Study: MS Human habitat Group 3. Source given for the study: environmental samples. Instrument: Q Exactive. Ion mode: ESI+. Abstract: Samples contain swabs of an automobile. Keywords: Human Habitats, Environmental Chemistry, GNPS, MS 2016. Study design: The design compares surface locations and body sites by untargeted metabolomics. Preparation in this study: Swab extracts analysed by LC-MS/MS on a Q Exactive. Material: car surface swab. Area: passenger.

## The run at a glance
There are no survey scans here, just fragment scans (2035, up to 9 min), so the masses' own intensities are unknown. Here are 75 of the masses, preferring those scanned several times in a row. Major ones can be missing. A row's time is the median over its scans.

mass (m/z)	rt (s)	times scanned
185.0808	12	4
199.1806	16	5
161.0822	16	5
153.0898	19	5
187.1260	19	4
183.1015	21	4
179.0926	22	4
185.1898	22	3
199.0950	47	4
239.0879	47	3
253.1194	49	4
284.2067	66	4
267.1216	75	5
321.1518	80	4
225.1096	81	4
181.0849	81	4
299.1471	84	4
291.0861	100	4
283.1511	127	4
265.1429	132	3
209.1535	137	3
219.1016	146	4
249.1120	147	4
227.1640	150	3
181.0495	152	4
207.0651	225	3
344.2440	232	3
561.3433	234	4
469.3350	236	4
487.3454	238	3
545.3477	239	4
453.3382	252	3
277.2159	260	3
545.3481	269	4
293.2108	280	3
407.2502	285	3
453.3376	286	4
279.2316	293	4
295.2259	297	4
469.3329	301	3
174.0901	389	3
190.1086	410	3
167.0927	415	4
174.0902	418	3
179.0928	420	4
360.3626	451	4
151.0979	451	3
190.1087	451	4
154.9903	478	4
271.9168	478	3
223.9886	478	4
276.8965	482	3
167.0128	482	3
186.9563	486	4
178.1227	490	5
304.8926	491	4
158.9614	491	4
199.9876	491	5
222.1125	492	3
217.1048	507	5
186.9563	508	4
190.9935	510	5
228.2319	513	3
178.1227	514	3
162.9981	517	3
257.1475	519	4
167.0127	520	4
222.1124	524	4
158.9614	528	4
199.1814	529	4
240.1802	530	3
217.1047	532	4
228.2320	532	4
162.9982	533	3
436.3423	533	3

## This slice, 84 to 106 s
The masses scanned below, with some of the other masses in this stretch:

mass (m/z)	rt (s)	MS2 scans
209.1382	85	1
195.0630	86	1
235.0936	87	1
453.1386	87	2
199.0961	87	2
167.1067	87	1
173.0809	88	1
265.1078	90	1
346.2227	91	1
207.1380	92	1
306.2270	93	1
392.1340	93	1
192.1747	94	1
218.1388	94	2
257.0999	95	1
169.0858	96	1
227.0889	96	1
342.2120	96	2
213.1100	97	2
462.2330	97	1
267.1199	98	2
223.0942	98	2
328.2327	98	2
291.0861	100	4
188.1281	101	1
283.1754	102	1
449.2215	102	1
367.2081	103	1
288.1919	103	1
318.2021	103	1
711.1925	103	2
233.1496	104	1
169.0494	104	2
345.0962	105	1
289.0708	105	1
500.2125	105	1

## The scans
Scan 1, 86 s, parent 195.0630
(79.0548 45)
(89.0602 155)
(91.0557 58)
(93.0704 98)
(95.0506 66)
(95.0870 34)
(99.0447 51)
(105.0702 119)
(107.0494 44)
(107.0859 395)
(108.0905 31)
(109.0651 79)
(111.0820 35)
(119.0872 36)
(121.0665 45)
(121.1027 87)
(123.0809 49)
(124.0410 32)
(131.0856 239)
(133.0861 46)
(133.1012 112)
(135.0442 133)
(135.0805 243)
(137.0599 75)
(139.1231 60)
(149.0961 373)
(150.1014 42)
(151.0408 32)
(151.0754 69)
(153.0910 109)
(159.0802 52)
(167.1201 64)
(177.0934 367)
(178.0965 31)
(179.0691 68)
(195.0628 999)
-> Best ion formula, uncertain: C8H12NaO4+.

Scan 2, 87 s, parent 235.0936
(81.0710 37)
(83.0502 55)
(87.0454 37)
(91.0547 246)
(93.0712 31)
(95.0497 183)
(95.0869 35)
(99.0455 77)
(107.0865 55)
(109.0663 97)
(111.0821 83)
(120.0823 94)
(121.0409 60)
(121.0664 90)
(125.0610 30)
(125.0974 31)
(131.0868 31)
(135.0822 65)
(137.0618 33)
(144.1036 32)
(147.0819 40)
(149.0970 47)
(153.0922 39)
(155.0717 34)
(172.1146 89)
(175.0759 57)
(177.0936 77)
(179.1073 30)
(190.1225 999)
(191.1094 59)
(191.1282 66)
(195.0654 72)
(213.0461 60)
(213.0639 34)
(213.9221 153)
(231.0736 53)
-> Small ions: 95.0497 C6H7O+, 91.0547 C7H7+. Often a marker: 91.0547 (benzyl or tropylium); isomers are possible.

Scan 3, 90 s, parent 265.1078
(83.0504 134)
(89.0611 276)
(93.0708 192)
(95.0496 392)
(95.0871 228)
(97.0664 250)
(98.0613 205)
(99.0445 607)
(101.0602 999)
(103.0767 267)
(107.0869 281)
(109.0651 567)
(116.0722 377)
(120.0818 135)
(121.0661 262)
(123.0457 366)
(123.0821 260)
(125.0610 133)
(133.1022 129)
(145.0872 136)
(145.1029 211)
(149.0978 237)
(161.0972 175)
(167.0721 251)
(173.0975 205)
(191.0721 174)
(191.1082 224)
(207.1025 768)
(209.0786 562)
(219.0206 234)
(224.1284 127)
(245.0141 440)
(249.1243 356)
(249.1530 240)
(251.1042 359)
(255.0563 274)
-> Precursor loses C2H2O3 to 191.1082. Small ions: 109.0651 C7H9O+, 101.0602 C5H9O2+, 99.0445 C5H7O2+, 95.0496 C6H7O+.

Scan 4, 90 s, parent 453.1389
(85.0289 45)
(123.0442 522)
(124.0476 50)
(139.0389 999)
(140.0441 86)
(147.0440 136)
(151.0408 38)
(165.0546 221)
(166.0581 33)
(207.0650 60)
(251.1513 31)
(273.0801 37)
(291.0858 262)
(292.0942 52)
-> [M+H]+ of C21H24O11; a weak lead is Catechin 7-O-glucopyranoside, OCC1OC(Oc2cc(O)c3c(c2)OC(c2ccc(O)c(O)c2)C(O)C3)C(O)C(O)C1O or something close to it.
Assigned peaks:
85.0289: C4H5O2+
123.0442: C7H7O2+
139.0389: C7H7O3+
147.0440: C9H7O2+
165.0546: C9H9O3+
207.0650: C11H11O4+
291.0858: C15H15O6+

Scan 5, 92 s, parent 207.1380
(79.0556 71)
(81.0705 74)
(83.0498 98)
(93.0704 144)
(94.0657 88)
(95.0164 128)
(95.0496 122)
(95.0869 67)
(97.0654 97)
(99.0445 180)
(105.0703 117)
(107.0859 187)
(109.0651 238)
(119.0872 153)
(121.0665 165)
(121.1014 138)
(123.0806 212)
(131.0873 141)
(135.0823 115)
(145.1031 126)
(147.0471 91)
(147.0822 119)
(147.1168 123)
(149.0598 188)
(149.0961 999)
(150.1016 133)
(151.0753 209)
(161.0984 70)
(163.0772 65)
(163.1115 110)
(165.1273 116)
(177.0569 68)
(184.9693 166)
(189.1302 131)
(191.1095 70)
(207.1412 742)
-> Tentative formulas, best first: C13H19O2+ 0.77. Assuming C13H19O2+: assigned ions: 165.1273 C11H17O+, 163.1115 C11H15O+, 151.0753 C9H11O2+, 149.0961 C10H13O+, 149.0598 C9H9O2+, 147.1168 C11H15+, 123.0806 C8H11O+, 121.1014 C9H13+, 109.0651 C7H9O+, 107.0859 C8H11+, 105.0703 C8H9+, 99.0445 C5H7O2+, 97.0654 C6H9O+, 95.0496 C6H7O+, 93.0704 C7H9+, 83.0498 C5H7O+, 81.0705 C6H9+. Precursor loses C2H2O to 165.1273, C4H8 to 151.0753, C2H4O2 to 147.1168.

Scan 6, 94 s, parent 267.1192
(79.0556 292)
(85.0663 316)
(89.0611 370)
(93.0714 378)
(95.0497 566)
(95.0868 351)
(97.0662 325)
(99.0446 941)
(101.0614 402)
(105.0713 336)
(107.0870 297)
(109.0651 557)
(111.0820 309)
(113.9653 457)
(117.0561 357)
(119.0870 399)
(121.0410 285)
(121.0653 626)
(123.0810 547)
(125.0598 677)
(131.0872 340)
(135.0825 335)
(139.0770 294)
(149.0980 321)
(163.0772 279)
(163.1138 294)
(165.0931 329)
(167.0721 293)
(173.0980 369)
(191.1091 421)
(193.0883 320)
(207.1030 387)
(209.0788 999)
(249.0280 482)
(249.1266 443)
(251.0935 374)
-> Small ions: 125.0598 C7H9O2+, 123.0810 C8H11O+, 109.0651 C7H9O+, 99.0446 C5H7O2+, 95.0497 C6H7O+.

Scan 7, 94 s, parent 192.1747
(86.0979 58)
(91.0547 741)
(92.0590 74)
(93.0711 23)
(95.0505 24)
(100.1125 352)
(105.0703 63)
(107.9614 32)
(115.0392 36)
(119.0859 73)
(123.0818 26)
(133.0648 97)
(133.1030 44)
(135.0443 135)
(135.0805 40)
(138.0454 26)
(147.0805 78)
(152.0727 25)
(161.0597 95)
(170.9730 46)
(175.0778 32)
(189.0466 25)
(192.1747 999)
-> [M]+ of C13H22N; best candidate, uncertain: Benzyl-triethylammonium, CC[N+](CC)(CC)Cc1ccccc1. The call may need more than this one scan.
Structure candidates for C13H22N [M]+, most likely first:
Benzyl-triethylammonium, CC[N+](CC)(CC)Cc1ccccc1: 50%
none of these: 50%
Assigned peaks:
91.0547: C7H7+
100.1125: C6H14N+
105.0703: C8H9+
119.0859: C9H11+
192.1747: precursor

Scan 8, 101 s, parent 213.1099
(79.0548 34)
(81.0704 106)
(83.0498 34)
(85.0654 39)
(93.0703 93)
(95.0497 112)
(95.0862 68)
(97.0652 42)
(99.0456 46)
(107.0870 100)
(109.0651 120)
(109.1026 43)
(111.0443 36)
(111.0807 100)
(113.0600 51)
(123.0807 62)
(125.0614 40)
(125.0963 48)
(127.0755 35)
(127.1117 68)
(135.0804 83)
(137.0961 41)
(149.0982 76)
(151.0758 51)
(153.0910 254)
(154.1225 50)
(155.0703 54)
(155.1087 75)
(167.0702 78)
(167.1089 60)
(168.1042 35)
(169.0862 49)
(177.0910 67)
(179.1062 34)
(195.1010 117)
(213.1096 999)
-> Small ions: 85.0654 C5H9O+.

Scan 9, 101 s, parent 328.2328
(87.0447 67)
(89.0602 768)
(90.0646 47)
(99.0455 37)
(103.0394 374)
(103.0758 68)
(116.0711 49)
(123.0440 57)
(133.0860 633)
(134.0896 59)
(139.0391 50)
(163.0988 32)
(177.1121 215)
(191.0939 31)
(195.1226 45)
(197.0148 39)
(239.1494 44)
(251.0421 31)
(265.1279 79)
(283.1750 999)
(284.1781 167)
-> Ion C14H34NO7+, likely [M+NH4]+ of C14H30O7; structure open.
Structure candidates for C14H30O7 [M+NH4]+, most likely first:
CCOCCOCCOCCOCCOCCOCCO: 38%
CCC(O)COCCOCCOCCOCCOCCO: 4%
none of these: 58%
Assigned peaks:
87.0447: C4H7O2+
89.0602: C4H9O2+
103.0394: C4H7O3+
103.0758: C5H11O2+
123.0440: C7H7O2+
139.0391: C7H7O3+
177.1121: C8H17O4+
195.1226: C8H19O5+
239.1494: C10H23O6+
283.1750: C12H27O7+

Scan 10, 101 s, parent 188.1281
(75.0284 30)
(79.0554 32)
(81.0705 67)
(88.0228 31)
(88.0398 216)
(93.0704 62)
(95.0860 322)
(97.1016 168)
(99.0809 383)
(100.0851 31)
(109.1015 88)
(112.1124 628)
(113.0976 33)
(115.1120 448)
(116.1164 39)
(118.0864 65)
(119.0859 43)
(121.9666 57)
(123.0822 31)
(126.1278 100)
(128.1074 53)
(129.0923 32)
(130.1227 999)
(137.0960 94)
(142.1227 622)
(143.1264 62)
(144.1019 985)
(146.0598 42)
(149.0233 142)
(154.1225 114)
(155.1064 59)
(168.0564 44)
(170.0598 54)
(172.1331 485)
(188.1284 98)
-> Ion C9H18NO3+, likely [M+H]+ of C9H17NO3; structure open.
Structure candidates for C9H17NO3 [M+H]+, most likely first:
2-amino-4-oxononanoic acid, CCCCCC(=O)CC(N)C(=O)O: 12%
none of these: 88%
Assigned peaks:
81.0705: C6H9+
88.0398: C3H6NO2+
93.0704: C7H9+
95.0860: C7H11+
97.1016: C7H13+
99.0809: C6H11O+
109.1015: C8H13+
112.1124: C7H14N+
115.1120: C7H15O+
118.0864: C5H12NO2+
126.1278: C8H16N+
128.1074: C7H14NO+
130.1227: C7H16NO+
142.1227: C8H16NO+
144.1019: C7H14NO2+
188.1284: precursor

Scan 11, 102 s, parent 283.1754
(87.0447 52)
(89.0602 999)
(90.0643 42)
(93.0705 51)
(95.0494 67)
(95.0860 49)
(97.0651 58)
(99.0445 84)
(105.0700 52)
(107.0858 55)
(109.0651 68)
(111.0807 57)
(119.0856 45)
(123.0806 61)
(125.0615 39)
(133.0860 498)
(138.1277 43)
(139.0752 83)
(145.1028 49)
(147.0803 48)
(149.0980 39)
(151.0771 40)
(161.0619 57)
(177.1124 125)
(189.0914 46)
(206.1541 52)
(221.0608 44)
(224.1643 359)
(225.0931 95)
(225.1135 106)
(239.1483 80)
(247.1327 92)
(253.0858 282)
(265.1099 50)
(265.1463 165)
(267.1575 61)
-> [M+H]+ of C12H26O7, probably Hexaethylene glycol, OCCOCCOCCOCCOCCOCCO. Likely class: Organooxygen compounds.
Structure candidates for C12H26O7 [M+H]+, most likely first:
Hexaethylene glycol, OCCOCCOCCOCCOCCOCCO: 78%
none of these: 22%
Assigned peaks:
87.0447: C4H7O2+
89.0602: C4H9O2+
93.0705: C7H9+
95.0494: C6H7O+
95.0860: C7H11+
97.0651: C6H9O+
99.0445: C5H7O2+
105.0700: C8H9+
107.0858: C8H11+
109.0651: C7H9O+
111.0807: C7H11O+
119.0856: C9H11+
123.0806: C8H11O+
139.0752: C8H11O2+
147.0803: C10H11O+
177.1124: C8H17O4+
239.1483: C10H23O6+

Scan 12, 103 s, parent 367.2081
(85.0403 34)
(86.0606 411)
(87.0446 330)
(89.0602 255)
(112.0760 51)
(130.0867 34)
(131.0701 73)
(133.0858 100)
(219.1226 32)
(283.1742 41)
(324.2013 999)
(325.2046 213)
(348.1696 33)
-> Tentative formulas, best first: C15H31N2O8+ 0.09. Small ions: 112.0760 C6H10NO+, 89.0602 C4H9O2+, 87.0446 C4H7O2+, 86.0606 C4H8NO+. Often a marker: 89.0602 (polyethylene glycol unit); isomers are possible.

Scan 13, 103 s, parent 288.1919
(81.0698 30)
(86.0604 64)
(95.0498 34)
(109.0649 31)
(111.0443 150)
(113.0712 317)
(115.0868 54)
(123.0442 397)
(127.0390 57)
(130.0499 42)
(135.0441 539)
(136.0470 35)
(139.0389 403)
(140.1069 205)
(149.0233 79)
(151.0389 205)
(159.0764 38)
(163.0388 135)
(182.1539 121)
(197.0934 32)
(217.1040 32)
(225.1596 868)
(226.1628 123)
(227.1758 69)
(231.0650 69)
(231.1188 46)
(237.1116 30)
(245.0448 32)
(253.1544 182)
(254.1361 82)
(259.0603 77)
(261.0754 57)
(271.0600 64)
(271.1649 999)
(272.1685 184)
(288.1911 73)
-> Ion C13H26N3O4+, likely [M+H]+ of C13H25N3O4; structure open.
Structure candidates for C13H25N3O4 [M+H]+, most likely first:
Citrulline-C7:0, CCCCCCC(=O)NC(CCCNC(N)=O)C(=O)O (in silico): 10%
none of these: 90%
Assigned peaks:
86.0604: C4H8NO+
111.0443: C6H7O2+
113.0712: C5H9N2O+
115.0868: C5H11N2O+
123.0442: C7H7O2+
127.0390: C6H7O3+
130.0499: C5H8NO3+
135.0441: C8H7O2+
139.0389: C7H7O3+
140.1069: C8H14NO+
149.0233: C8H5O3+
151.0389: C8H7O3+
182.1539: C11H20NO+
225.1596: C12H21N2O2+
227.1758: C12H23N2O2+
253.1544: C13H21N2O3+
271.1649: C13H23N2O4+
288.1911: precursor

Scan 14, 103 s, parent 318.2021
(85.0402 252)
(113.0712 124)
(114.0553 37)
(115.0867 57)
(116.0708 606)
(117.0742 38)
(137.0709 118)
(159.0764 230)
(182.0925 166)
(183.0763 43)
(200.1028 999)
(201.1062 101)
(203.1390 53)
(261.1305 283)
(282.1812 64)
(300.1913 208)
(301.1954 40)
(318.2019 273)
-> Best ion formula, uncertain: C14H28N3O5+.
Assigned peaks:
85.0402: C3H5N2O+
113.0712: C5H9N2O+
115.0867: C5H11N2O+
116.0708: C5H10NO2+
137.0709: C7H9N2O+
159.0764: C6H11N2O3+
200.1028: C8H14N3O3+
203.1390: C9H19N2O3+
282.1812: C14H24N3O3+
300.1913: C14H26N3O4+
318.2019: precursor

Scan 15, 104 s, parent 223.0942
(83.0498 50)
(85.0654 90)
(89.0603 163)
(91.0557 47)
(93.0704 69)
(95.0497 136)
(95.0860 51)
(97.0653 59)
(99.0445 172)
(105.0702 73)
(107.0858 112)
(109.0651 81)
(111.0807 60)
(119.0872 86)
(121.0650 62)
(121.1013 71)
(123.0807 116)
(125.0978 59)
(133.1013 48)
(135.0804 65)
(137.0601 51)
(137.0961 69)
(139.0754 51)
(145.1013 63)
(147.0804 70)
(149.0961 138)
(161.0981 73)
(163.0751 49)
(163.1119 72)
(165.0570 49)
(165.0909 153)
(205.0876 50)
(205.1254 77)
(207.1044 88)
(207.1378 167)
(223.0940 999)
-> Best ion formula, uncertain: C10H16NaO4+.
Assigned peaks:
83.0498: C5H7O+
85.0654: C5H9O+
89.0603: C4H9O2+
93.0704: C7H9+
95.0497: C6H7O+
95.0860: C7H11+
97.0653: C6H9O+
99.0445: C5H7O2+
105.0702: C8H9+
107.0858: C8H11+
109.0651: C7H9O+
111.0807: C7H11O+
121.0650: C8H9O+
121.1013: C9H13+
123.0807: C8H11O+
135.0804: C9H11O+
137.0601: C8H9O2+
137.0961: C9H13O+
139.0754: C8H11O2+
147.0804: C10H11O+
149.0961: C10H13O+
163.0751: C10H11O2+
165.0909: C10H13O2+
223.0940: precursor

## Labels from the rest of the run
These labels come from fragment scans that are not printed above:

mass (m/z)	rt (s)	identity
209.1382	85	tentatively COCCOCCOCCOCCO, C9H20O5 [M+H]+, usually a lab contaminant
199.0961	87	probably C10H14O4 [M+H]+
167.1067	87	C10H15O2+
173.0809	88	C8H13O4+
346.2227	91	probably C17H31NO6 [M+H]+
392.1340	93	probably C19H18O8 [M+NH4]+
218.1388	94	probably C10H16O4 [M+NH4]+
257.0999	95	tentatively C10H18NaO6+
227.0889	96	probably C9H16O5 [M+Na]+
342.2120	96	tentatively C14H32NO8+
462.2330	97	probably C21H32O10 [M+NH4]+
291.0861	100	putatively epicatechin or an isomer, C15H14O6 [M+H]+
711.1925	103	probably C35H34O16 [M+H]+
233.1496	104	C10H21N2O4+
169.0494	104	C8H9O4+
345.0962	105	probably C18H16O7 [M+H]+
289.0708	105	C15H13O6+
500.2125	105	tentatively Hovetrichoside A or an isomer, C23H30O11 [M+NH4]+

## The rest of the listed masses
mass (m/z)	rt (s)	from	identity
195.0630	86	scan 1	tentatively C8H12NaO4+
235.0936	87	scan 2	not assigned
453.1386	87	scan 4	tentatively Catechin 7-O-glucopyranoside or an isomer, C21H24O11 [M+H]+
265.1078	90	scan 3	not assigned
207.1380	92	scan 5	not assigned
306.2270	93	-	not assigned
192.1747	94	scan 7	tentatively Benzyl-triethylammonium, C13H22N [M]+, usually a lab contaminant
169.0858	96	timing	probably [M+H-2H2O]+ of the molecule that gives 227.0889 (C9H16O5)
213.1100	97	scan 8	not assigned
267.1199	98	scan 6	not assigned
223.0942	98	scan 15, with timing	probably [M+Na]+ of the molecule that gives 218.1388 (C10H16O4)
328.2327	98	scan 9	probably C14H30O7 [M+NH4]+, in a PEG-type series, so probably a contaminant
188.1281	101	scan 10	probably C9H17NO3 [M+H]+
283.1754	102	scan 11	likely Hexaethylene glycol, C12H26O7 [M+H]+, usually a lab contaminant
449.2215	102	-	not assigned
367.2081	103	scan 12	not assigned
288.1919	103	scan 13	probably C13H25N3O4 [M+H]+
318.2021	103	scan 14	tentatively C14H28N3O5+

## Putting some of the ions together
- At 94 s, 2 masses probably come from one molecule, C10H16O4: 218.1388 [M+NH4]+ and 223.0942 [M+Na]+.
- At 96 s, 2 masses probably come from one molecule, C9H16O5: 227.0889 [M+Na]+ and 169.0858 [M+H-2H2O]+.